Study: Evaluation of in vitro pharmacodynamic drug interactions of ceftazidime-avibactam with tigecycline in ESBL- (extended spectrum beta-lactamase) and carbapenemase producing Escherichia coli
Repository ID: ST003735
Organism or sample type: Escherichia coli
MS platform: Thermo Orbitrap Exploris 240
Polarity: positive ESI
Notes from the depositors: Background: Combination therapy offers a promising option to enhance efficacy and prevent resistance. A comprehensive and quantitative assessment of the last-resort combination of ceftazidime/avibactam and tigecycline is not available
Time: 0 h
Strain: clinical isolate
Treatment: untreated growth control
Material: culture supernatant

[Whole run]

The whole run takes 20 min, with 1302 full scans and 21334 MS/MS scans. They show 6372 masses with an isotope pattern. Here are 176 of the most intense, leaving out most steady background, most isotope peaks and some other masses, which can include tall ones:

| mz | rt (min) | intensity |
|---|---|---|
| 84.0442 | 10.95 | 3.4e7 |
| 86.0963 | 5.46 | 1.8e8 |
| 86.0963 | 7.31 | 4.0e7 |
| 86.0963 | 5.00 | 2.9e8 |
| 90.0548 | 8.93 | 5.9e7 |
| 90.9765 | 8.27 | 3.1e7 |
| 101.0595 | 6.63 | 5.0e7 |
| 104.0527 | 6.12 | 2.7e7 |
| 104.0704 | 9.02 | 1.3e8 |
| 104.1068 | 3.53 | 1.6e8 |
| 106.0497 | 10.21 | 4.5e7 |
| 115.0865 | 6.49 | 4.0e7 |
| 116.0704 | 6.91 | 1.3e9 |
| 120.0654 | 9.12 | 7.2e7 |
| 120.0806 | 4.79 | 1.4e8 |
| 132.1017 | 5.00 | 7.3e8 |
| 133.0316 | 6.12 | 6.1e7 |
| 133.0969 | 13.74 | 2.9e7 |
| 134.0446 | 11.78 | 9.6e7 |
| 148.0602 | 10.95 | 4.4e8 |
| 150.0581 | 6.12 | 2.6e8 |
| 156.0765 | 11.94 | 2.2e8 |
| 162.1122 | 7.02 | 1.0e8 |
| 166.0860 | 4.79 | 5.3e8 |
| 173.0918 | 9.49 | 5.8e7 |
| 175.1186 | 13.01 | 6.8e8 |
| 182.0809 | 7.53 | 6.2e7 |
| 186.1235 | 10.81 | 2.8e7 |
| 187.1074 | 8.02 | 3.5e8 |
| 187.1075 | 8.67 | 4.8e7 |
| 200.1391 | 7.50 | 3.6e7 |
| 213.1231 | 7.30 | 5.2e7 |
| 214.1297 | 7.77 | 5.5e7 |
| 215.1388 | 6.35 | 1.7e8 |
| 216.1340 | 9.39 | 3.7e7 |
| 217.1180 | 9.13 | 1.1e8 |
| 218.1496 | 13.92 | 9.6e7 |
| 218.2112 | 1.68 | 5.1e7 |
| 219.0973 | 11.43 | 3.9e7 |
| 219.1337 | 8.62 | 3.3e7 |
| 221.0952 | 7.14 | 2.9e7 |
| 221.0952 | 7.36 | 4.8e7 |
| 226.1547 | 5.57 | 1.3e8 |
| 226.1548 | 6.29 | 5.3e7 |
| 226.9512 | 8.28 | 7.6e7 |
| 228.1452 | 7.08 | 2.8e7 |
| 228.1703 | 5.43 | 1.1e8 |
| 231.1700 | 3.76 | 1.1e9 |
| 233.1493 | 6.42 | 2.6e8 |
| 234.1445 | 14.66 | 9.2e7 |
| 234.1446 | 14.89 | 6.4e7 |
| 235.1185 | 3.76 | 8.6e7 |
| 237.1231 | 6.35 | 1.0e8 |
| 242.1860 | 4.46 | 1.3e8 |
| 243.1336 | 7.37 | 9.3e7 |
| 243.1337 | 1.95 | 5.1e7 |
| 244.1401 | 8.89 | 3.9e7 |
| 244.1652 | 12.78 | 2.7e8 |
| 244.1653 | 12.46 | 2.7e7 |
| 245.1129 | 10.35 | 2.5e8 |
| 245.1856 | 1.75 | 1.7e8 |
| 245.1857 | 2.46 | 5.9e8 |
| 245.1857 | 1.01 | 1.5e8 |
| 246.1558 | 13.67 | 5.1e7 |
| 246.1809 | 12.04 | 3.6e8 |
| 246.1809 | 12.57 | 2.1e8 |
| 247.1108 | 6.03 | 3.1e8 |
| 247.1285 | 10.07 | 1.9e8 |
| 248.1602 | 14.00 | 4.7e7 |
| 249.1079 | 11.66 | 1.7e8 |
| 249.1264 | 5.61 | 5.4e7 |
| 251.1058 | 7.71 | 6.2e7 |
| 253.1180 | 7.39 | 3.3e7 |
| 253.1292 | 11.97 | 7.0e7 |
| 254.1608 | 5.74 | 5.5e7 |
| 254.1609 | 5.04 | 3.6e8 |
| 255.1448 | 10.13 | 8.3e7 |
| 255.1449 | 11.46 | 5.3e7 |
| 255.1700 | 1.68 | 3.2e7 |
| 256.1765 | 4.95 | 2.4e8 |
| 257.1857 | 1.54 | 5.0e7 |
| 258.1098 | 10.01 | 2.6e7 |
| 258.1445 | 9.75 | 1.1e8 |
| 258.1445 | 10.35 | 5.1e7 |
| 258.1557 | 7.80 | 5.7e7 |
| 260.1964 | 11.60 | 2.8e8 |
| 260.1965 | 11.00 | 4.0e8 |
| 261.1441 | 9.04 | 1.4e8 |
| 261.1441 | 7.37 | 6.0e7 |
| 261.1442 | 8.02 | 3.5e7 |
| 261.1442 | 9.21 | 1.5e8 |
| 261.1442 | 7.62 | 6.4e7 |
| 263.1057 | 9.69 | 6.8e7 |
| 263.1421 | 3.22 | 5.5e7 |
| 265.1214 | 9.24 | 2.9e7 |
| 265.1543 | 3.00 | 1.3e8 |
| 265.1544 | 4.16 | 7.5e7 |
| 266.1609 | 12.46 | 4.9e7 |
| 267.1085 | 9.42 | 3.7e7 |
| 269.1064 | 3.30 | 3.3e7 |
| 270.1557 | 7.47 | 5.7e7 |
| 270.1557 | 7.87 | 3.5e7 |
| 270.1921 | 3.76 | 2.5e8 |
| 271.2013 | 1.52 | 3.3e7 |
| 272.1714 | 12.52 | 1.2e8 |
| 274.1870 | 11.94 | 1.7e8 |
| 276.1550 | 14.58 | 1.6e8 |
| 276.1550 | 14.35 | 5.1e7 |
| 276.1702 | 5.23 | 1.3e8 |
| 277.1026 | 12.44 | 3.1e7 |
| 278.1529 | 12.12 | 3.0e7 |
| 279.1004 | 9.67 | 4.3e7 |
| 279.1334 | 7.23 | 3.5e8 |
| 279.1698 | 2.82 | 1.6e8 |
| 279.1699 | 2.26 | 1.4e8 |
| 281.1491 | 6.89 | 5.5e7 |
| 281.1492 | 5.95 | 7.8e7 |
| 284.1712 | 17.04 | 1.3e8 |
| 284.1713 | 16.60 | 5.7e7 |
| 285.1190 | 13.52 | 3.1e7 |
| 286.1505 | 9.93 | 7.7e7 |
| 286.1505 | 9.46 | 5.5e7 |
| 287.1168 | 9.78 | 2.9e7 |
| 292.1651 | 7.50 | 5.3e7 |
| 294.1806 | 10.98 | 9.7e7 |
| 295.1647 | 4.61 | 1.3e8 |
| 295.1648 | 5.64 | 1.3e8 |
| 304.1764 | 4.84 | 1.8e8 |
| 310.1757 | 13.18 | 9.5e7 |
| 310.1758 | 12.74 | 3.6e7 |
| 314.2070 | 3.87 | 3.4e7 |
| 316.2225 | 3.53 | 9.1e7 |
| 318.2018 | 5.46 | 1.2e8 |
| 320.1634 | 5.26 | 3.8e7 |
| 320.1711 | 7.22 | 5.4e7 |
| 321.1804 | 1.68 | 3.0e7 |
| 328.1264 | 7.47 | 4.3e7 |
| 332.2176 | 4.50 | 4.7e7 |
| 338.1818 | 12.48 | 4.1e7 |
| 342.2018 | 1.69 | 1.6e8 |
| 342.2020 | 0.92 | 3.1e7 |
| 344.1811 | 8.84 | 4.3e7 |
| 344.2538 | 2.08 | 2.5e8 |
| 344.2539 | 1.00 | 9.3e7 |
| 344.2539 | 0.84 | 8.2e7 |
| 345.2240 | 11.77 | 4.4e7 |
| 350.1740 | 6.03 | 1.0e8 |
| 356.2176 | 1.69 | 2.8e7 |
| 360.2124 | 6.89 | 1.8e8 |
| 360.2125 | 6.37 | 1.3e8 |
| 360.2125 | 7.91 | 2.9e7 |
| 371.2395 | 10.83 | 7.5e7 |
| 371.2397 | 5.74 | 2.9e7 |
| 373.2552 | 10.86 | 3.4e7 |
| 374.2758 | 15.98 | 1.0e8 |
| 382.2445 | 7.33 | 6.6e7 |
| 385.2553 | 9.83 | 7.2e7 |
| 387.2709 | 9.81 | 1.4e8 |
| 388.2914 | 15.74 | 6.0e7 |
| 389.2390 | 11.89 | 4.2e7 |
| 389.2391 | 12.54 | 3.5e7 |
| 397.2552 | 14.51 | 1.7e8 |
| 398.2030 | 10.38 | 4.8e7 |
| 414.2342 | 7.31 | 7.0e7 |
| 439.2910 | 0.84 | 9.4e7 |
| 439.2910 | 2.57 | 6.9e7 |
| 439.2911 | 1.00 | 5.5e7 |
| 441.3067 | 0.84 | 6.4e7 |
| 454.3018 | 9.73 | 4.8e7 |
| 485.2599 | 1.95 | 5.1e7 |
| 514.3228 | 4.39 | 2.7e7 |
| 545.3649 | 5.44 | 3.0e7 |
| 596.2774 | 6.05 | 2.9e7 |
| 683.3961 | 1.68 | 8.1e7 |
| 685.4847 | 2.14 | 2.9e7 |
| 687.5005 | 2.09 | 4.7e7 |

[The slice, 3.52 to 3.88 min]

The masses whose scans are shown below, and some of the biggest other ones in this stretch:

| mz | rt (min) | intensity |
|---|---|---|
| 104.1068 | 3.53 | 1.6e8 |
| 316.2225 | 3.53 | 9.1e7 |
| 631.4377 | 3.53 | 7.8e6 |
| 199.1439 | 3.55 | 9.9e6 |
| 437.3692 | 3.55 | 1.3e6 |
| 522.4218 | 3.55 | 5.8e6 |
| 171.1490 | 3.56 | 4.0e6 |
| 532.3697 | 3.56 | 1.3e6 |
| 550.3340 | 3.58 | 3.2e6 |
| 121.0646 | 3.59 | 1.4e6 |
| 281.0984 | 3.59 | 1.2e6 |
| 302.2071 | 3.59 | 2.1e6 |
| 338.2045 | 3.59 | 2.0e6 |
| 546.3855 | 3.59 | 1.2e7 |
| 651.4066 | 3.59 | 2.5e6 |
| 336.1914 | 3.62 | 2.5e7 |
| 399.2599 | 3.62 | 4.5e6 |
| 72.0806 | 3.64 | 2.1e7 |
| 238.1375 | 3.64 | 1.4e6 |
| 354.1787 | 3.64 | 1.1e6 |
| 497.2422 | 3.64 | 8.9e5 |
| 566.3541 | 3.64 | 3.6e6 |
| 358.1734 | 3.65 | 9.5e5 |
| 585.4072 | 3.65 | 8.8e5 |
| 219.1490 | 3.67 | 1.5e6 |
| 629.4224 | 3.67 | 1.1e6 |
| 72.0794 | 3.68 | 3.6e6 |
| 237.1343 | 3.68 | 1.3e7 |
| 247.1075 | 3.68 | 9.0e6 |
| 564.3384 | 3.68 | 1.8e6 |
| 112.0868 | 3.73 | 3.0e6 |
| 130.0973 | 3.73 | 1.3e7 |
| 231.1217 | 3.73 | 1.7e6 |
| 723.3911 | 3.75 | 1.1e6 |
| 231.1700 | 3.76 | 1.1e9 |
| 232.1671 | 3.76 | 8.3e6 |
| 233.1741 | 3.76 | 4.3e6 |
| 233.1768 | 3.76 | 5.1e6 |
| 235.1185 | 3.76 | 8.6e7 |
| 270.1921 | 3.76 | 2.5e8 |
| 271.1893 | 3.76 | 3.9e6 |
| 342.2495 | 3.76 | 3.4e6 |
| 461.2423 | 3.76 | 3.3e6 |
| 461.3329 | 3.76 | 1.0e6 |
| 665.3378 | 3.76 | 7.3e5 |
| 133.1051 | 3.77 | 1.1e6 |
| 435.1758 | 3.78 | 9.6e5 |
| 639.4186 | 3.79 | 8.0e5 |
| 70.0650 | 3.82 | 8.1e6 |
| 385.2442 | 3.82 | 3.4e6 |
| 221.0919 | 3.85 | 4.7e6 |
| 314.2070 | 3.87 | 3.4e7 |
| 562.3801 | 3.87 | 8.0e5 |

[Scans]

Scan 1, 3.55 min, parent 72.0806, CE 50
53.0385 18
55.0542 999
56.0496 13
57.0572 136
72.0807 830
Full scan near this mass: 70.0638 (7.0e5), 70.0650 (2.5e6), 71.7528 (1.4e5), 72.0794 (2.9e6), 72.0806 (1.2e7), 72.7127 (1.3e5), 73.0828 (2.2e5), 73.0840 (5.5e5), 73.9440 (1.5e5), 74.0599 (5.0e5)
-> Composition C4H10N+; not identified further. Estimated probability 1.00.
Annotated peaks: 55.0542 C4H7+ loss of NH3; 72.0807 precursor

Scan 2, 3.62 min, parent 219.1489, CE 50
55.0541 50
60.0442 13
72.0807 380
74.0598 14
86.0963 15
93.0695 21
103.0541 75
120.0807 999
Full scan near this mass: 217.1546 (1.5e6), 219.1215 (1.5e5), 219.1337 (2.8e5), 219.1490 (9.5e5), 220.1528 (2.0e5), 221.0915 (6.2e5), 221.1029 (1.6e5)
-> Composition C13H19N2O+; not identified further. Estimated probability 1.00.
Annotated peaks: 55.0541 C4H7+; 72.0807 C4H10N+; 103.0541 C8H7+; 120.0807 C8H10N+ loss of C5H9NO

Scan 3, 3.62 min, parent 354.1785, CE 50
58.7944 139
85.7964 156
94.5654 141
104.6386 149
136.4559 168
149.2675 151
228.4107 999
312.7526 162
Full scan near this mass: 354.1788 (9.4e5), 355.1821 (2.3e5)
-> Composition C15H29KN3O4+; not identified further. Another ion of the same compound would help confirm this. Much of the strong signal is not assigned to this ion.

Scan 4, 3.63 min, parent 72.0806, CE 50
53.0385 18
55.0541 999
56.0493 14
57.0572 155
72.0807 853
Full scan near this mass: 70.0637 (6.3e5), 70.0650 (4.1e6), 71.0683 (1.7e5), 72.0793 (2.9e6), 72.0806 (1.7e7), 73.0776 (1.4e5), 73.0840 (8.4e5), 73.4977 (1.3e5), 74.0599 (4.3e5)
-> Composition C4H10N+; not identified further. Possibly formed in the source. Estimated probability 1.00.
Annotated peaks: 55.0541 C4H7+ loss of NH3; 72.0807 precursor

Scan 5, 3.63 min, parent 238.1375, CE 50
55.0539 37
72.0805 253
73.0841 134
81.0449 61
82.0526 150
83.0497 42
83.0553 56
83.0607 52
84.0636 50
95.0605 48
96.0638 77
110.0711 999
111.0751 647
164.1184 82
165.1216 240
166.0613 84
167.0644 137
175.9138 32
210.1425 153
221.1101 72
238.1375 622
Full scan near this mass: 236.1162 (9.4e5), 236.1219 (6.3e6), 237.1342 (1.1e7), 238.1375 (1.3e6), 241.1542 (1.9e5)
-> C11H17N4O2+; most likely C11H16N4O2 as [M+H]+. No structure assigned. Estimated probability 0.75. Class: Carboxylic acids and derivatives. The selected precursor is its M+1 isotope peak.

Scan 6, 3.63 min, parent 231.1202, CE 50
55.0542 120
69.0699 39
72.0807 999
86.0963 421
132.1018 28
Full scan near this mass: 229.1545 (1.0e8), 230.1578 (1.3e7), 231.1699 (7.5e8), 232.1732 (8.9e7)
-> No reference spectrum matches. No formula scored well. Small ions: 86.0963 C5H12N+, 72.0807 C4H10N+, 55.0542 C4H7+. Possible markers: 86.0963 (leucine or isoleucine immonium). The spectrum may be mixed.

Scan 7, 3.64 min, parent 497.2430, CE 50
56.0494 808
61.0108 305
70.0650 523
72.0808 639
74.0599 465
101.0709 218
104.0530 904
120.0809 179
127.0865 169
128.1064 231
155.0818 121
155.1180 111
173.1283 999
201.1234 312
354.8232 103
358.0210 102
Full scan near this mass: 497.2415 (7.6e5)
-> C23H37N4O6S+; most likely C23H36N4O6S as [M+H]+. No structure assigned. Estimated probability 1.00.
Chance of each structure for C23H36N4O6S [M+H]+: CSCCC(NC(=O)C(NC(=O)C(N)C(C)O)C(C)C)C(=O)NC(Cc1ccccc1)C(=O)O (in silico) (16%); something else (84%)
Annotated peaks: 56.0494 C3H6N+; 61.0108 C2H5S+; 70.0650 C4H8N+; 72.0808 C4H10N+; 74.0599 C3H8NO+; 101.0709 C4H9N2O+; 104.0530 C4H10NS+; 120.0809 C8H10N+; 127.0865 C6H11N2O+; 128.1064 C7H14NO+; 155.0818 C7H11N2O2+; 155.1180 C8H15N2O+; 173.1283 C8H17N2O2+; 201.1234 C9H17N2O3+

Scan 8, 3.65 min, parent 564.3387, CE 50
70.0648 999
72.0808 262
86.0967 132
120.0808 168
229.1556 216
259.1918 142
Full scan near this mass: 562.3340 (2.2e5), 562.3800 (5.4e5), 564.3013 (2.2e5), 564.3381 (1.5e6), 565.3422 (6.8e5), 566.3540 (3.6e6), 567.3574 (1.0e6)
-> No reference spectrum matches. No formula scored well. Small ions: 120.0808 C8H10N+, 86.0967 C5H12N+, 72.0808 C4H10N+, 70.0648 C4H8N+. Possible markers: 120.0808 (phenylalanine immonium), 70.0648 (proline immonium).

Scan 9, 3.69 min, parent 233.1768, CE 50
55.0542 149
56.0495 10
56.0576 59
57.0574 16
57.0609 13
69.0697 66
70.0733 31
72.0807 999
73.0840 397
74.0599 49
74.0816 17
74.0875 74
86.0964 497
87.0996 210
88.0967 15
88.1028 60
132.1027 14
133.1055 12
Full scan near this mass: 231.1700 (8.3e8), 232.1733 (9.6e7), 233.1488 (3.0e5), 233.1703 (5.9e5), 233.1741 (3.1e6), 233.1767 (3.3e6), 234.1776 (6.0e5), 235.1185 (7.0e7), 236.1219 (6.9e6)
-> Tentatively ValylIsoleucine, CCC(C)C(NC(=O)C(N)C(C)C)C(=O)O or a related isomer (C11H22N2O3, [M+H]+). Estimated probability 0.51. Class: Carboxylic acids and derivatives. The selected precursor is its M+2 isotope peak. The spectrum may be mixed.

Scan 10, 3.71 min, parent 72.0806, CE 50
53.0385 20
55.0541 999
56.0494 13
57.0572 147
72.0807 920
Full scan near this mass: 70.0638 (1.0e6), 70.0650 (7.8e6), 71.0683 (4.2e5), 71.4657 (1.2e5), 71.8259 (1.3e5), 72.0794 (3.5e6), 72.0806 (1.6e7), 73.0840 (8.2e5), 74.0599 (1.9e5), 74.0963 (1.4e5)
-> Composition C4H10N+; not identified further. Estimated probability 1.00.
Annotated peaks: 55.0541 C4H7+ loss of NH3; 72.0807 precursor

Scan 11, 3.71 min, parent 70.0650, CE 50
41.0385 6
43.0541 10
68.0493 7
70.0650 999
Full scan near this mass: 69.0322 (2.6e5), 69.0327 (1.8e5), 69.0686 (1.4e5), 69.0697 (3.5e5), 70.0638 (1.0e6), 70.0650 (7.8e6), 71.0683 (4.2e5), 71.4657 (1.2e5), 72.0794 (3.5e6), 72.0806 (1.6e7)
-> Composition C4H8N+; not identified further. Estimated probability 0.99.
Annotated peaks: 41.0385 C3H5+ loss of CH3N; 43.0541 C3H7+ loss of HCN; 70.0650 precursor

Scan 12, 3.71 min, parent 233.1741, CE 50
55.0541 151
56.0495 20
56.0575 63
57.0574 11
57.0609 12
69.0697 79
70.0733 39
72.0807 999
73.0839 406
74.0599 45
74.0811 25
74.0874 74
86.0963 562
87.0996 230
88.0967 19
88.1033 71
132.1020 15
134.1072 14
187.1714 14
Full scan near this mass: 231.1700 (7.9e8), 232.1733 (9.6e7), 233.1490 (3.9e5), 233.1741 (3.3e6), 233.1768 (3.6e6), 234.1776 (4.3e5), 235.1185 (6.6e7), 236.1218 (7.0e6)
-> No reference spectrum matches. No formula scored well. Small ions: 86.0963 C5H12N+, 72.0807 C4H10N+, 69.0697 C5H9+, 55.0541 C4H7+. Possible markers: 86.0963 (leucine or isoleucine immonium). The spectrum may be mixed.

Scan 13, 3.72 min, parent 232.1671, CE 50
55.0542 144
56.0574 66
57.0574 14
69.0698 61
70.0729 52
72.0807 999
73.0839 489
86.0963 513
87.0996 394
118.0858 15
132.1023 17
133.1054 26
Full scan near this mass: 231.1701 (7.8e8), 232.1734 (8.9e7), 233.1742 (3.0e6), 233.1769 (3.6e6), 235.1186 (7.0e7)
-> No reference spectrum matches. No formula scored well. Small ions: 86.0963 C5H12N+, 72.0807 C4H10N+, 69.0698 C5H9+, 55.0542 C4H7+. Possible markers: 86.0963 (leucine or isoleucine immonium). The spectrum may be mixed.

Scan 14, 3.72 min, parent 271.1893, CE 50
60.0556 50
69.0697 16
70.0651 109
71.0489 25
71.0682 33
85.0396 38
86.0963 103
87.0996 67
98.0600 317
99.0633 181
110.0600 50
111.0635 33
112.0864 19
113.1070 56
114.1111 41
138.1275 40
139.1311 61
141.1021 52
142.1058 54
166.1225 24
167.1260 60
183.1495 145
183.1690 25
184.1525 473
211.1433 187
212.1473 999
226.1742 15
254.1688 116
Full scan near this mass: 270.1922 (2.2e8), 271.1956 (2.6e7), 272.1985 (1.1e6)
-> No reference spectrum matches. No formula scored well. Small ions: 113.1070 C6H13N2+, 86.0963 C5H12N+, 70.0651 C4H8N+. The spectrum may be mixed.

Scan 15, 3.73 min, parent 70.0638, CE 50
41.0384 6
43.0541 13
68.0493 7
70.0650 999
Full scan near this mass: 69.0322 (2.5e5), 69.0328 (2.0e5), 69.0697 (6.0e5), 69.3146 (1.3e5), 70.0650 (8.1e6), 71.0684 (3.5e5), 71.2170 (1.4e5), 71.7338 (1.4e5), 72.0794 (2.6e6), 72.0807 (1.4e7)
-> Best ion formula, uncertain: C4H8N+. Estimated probability 0.88.
Annotated peaks: 41.0384 C3H5+ loss of CH3N; 43.0541 C3H7+ loss of HCN; 70.0650 precursor

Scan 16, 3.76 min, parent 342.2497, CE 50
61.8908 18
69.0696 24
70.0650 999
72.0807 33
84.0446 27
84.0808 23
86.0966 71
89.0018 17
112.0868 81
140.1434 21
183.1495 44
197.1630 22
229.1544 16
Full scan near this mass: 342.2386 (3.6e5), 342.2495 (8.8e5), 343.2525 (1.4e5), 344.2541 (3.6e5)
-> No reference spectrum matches. Ranked ion formulas (unconfirmed): C16H32N5O3+, score 0.68. Top candidate: [M+H]+ of C16H31N5O3. Assuming C16H32N5O3+: fragments: 183.1495 C10H19N2O+, 112.0868 C5H10N3+, 86.0966 C5H12N+, 70.0650 C4H8N+.

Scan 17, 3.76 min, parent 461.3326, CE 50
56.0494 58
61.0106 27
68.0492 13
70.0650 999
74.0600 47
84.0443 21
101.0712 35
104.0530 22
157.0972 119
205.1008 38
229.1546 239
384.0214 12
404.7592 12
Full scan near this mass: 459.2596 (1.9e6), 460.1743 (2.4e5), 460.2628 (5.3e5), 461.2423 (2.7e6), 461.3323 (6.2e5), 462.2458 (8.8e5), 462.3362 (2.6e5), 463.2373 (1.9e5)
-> Best ion formula, uncertain: C22H45N4O6+. Another ion of the same compound would help confirm this. Estimated probability 0.65. The spectrum may be mixed.
Annotated peaks: 56.0494 C3H6N+; 70.0650 C4H8N+; 74.0600 C3H8NO+; 157.0972 C7H13N2O2+; 229.1546 C11H21N2O3+

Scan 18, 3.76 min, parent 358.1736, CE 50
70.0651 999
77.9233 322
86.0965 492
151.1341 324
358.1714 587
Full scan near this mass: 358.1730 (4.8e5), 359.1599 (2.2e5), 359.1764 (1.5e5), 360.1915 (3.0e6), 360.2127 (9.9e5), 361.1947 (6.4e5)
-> Tentatively Ala-Val-Phe, CC(N)C(=O)NC(C(=O)NC(Cc1ccccc1)C(=O)O)C(C)C or a related isomer (C17H25N3O4, [M+Na]+). Another ion of the same compound would help confirm this. Estimated probability 0.51.
Annotated peaks: 70.0651 C4H8N+; 86.0965 C5H12N+; 358.1714 precursor

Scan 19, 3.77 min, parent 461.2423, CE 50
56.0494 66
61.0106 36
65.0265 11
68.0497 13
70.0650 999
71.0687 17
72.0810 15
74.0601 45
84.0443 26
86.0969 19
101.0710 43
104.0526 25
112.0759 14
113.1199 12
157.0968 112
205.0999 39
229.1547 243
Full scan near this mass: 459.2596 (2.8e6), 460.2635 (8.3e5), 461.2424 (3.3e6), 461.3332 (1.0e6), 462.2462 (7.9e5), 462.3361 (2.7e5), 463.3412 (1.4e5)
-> Composition C20H37N4O6S+; not identified further. Estimated probability 1.00.
Annotated peaks: 56.0494 C3H6N+; 70.0650 C4H8N+; 74.0601 C3H8NO+; 101.0710 C4H9N2O+; 157.0968 C7H13N2O2+; 229.1547 C11H21N2O3+

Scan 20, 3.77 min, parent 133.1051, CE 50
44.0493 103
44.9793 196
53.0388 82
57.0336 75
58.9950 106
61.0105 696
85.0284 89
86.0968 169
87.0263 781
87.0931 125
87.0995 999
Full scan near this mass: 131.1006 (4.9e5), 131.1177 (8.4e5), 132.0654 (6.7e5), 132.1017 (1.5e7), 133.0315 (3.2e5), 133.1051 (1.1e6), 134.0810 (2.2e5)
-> Composition C6H14NO2+; not identified further. The selected precursor is its M+1 isotope peak.

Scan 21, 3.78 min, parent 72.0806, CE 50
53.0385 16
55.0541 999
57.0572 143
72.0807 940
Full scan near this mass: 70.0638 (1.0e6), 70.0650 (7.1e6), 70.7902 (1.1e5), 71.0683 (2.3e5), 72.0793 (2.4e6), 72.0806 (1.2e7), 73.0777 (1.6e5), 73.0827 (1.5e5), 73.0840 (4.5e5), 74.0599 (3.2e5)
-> Composition C4H10N+; not identified further. Estimated probability 1.00.
Annotated peaks: 55.0541 C4H7+ loss of NH3; 72.0807 precursor

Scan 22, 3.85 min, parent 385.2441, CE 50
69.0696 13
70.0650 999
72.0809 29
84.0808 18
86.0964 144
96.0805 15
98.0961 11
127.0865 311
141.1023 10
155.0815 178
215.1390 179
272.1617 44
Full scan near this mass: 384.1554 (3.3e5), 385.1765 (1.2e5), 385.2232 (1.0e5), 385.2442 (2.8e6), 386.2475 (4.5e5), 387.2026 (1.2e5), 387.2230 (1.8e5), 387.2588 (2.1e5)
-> C18H33N4O5+; most likely C18H32N4O5 as [M+H]+. No structure assigned. Estimated probability 0.96. Class: Polypeptides.
Chance of each structure for C18H32N4O5 [M+H]+: CC(C)CC(N)C(=O)NCC(=O)N1CCCC1C(=O)NC(C(=O)O)C(C)C (in silico) (11%); CCC(C)C(N)C(=O)NCC(=O)N1CCCC1C(=O)NC(C(=O)O)C(C)C (in silico) (9%); something else (80%)
Annotated peaks: 70.0650 C4H8N+; 86.0964 C5H12N+; 127.0865 C6H11N2O+; 155.0815 C7H11N2O2+; 215.1390 C10H19N2O3+

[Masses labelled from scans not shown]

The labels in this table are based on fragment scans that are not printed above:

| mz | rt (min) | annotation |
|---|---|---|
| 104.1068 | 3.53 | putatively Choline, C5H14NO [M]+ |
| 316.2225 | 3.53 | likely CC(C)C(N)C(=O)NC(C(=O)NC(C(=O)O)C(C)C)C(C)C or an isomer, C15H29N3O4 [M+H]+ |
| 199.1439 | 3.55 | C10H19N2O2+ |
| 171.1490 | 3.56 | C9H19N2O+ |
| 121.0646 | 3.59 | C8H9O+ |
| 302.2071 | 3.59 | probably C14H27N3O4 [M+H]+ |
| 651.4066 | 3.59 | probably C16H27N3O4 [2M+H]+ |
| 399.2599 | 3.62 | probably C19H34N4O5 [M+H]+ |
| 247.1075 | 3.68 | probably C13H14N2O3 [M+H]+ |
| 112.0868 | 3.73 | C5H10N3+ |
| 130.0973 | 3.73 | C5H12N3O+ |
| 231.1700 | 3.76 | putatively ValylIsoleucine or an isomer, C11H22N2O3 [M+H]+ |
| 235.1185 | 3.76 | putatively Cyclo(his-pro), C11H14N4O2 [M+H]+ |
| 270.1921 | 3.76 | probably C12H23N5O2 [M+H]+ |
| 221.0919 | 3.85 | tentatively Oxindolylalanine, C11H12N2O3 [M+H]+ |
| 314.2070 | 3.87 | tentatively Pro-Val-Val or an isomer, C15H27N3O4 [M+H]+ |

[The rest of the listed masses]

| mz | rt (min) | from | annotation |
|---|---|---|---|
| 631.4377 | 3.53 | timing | probably [2M+H]+ of the molecule that gives 316.2225 (likely CC(C)C(N)C(=O)NC(C(=O)NC(C(=O)O)C(C)C)C(C)C or an isomer) |
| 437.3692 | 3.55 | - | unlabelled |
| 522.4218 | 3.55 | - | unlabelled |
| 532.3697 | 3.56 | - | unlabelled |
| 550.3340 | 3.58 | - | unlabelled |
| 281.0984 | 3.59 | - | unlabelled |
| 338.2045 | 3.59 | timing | probably [M+Na]+ of the molecule that gives 316.2225 (likely CC(C)C(N)C(=O)NC(C(=O)NC(C(=O)O)C(C)C)C(C)C or an isomer) |
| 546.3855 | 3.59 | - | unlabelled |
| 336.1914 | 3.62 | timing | probably [M+H]+ of the molecule that gives 358.1734 (tentatively Ala-Val-Phe or an isomer) |
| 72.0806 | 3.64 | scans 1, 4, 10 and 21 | C4H10N+ |
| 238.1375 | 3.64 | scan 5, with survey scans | probably an isotope peak of 237.1343 |
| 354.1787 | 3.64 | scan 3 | probably C15H29KN3O4+ (the spectrum may be mixed) |
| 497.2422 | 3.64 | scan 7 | probably C23H36N4O6S [M+H]+ |
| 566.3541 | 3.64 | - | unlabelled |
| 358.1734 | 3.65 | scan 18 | tentatively Ala-Val-Phe or an isomer, C17H25N3O4 [M+Na]+ |
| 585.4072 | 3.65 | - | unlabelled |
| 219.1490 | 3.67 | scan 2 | C13H19N2O+ |
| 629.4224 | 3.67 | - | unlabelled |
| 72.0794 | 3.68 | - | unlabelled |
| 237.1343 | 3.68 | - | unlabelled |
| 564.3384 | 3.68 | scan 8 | unlabelled |
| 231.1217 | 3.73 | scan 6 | unlabelled |
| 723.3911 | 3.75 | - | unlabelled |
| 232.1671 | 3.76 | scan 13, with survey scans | probably an isotope peak of 231.1700 |
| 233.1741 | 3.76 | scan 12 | unlabelled |
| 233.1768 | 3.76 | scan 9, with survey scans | probably an isotope peak of 231.1700 |
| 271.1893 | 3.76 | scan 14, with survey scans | probably an isotope peak of 270.1921 |
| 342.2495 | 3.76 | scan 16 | unlabelled |
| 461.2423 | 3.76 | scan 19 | C20H37N4O6S+ |
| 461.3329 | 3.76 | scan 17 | tentatively C22H45N4O6+ (the spectrum may be mixed) |
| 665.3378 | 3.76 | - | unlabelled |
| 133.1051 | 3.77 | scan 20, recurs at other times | perhaps an isotope peak of C6H14NO2+ (perhaps background, or a peak's tail) |
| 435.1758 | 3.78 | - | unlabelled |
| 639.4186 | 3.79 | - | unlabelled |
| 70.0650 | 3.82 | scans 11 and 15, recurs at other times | C4H8N+ (perhaps background, or a peak's tail) |
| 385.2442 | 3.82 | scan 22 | probably C18H32N4O5 [M+H]+ |
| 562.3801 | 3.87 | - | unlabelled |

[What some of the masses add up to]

- At 3.53 min, 3 masses probably come from one molecule, likely CC(C)C(N)C(=O)NC(C(=O)NC(C(=O)O)C(C)C)C(C)C or an isomer (C15H29N3O4): 316.2225 [M+H]+, 338.2045 [M+Na]+ and 631.4377 [2M+H]+.
- At 3.65 min, 2 masses probably come from one molecule, tentatively Ala-Val-Phe or an isomer (C17H25N3O4): 358.1734 [M+Na]+ and 336.1914 [M+H]+.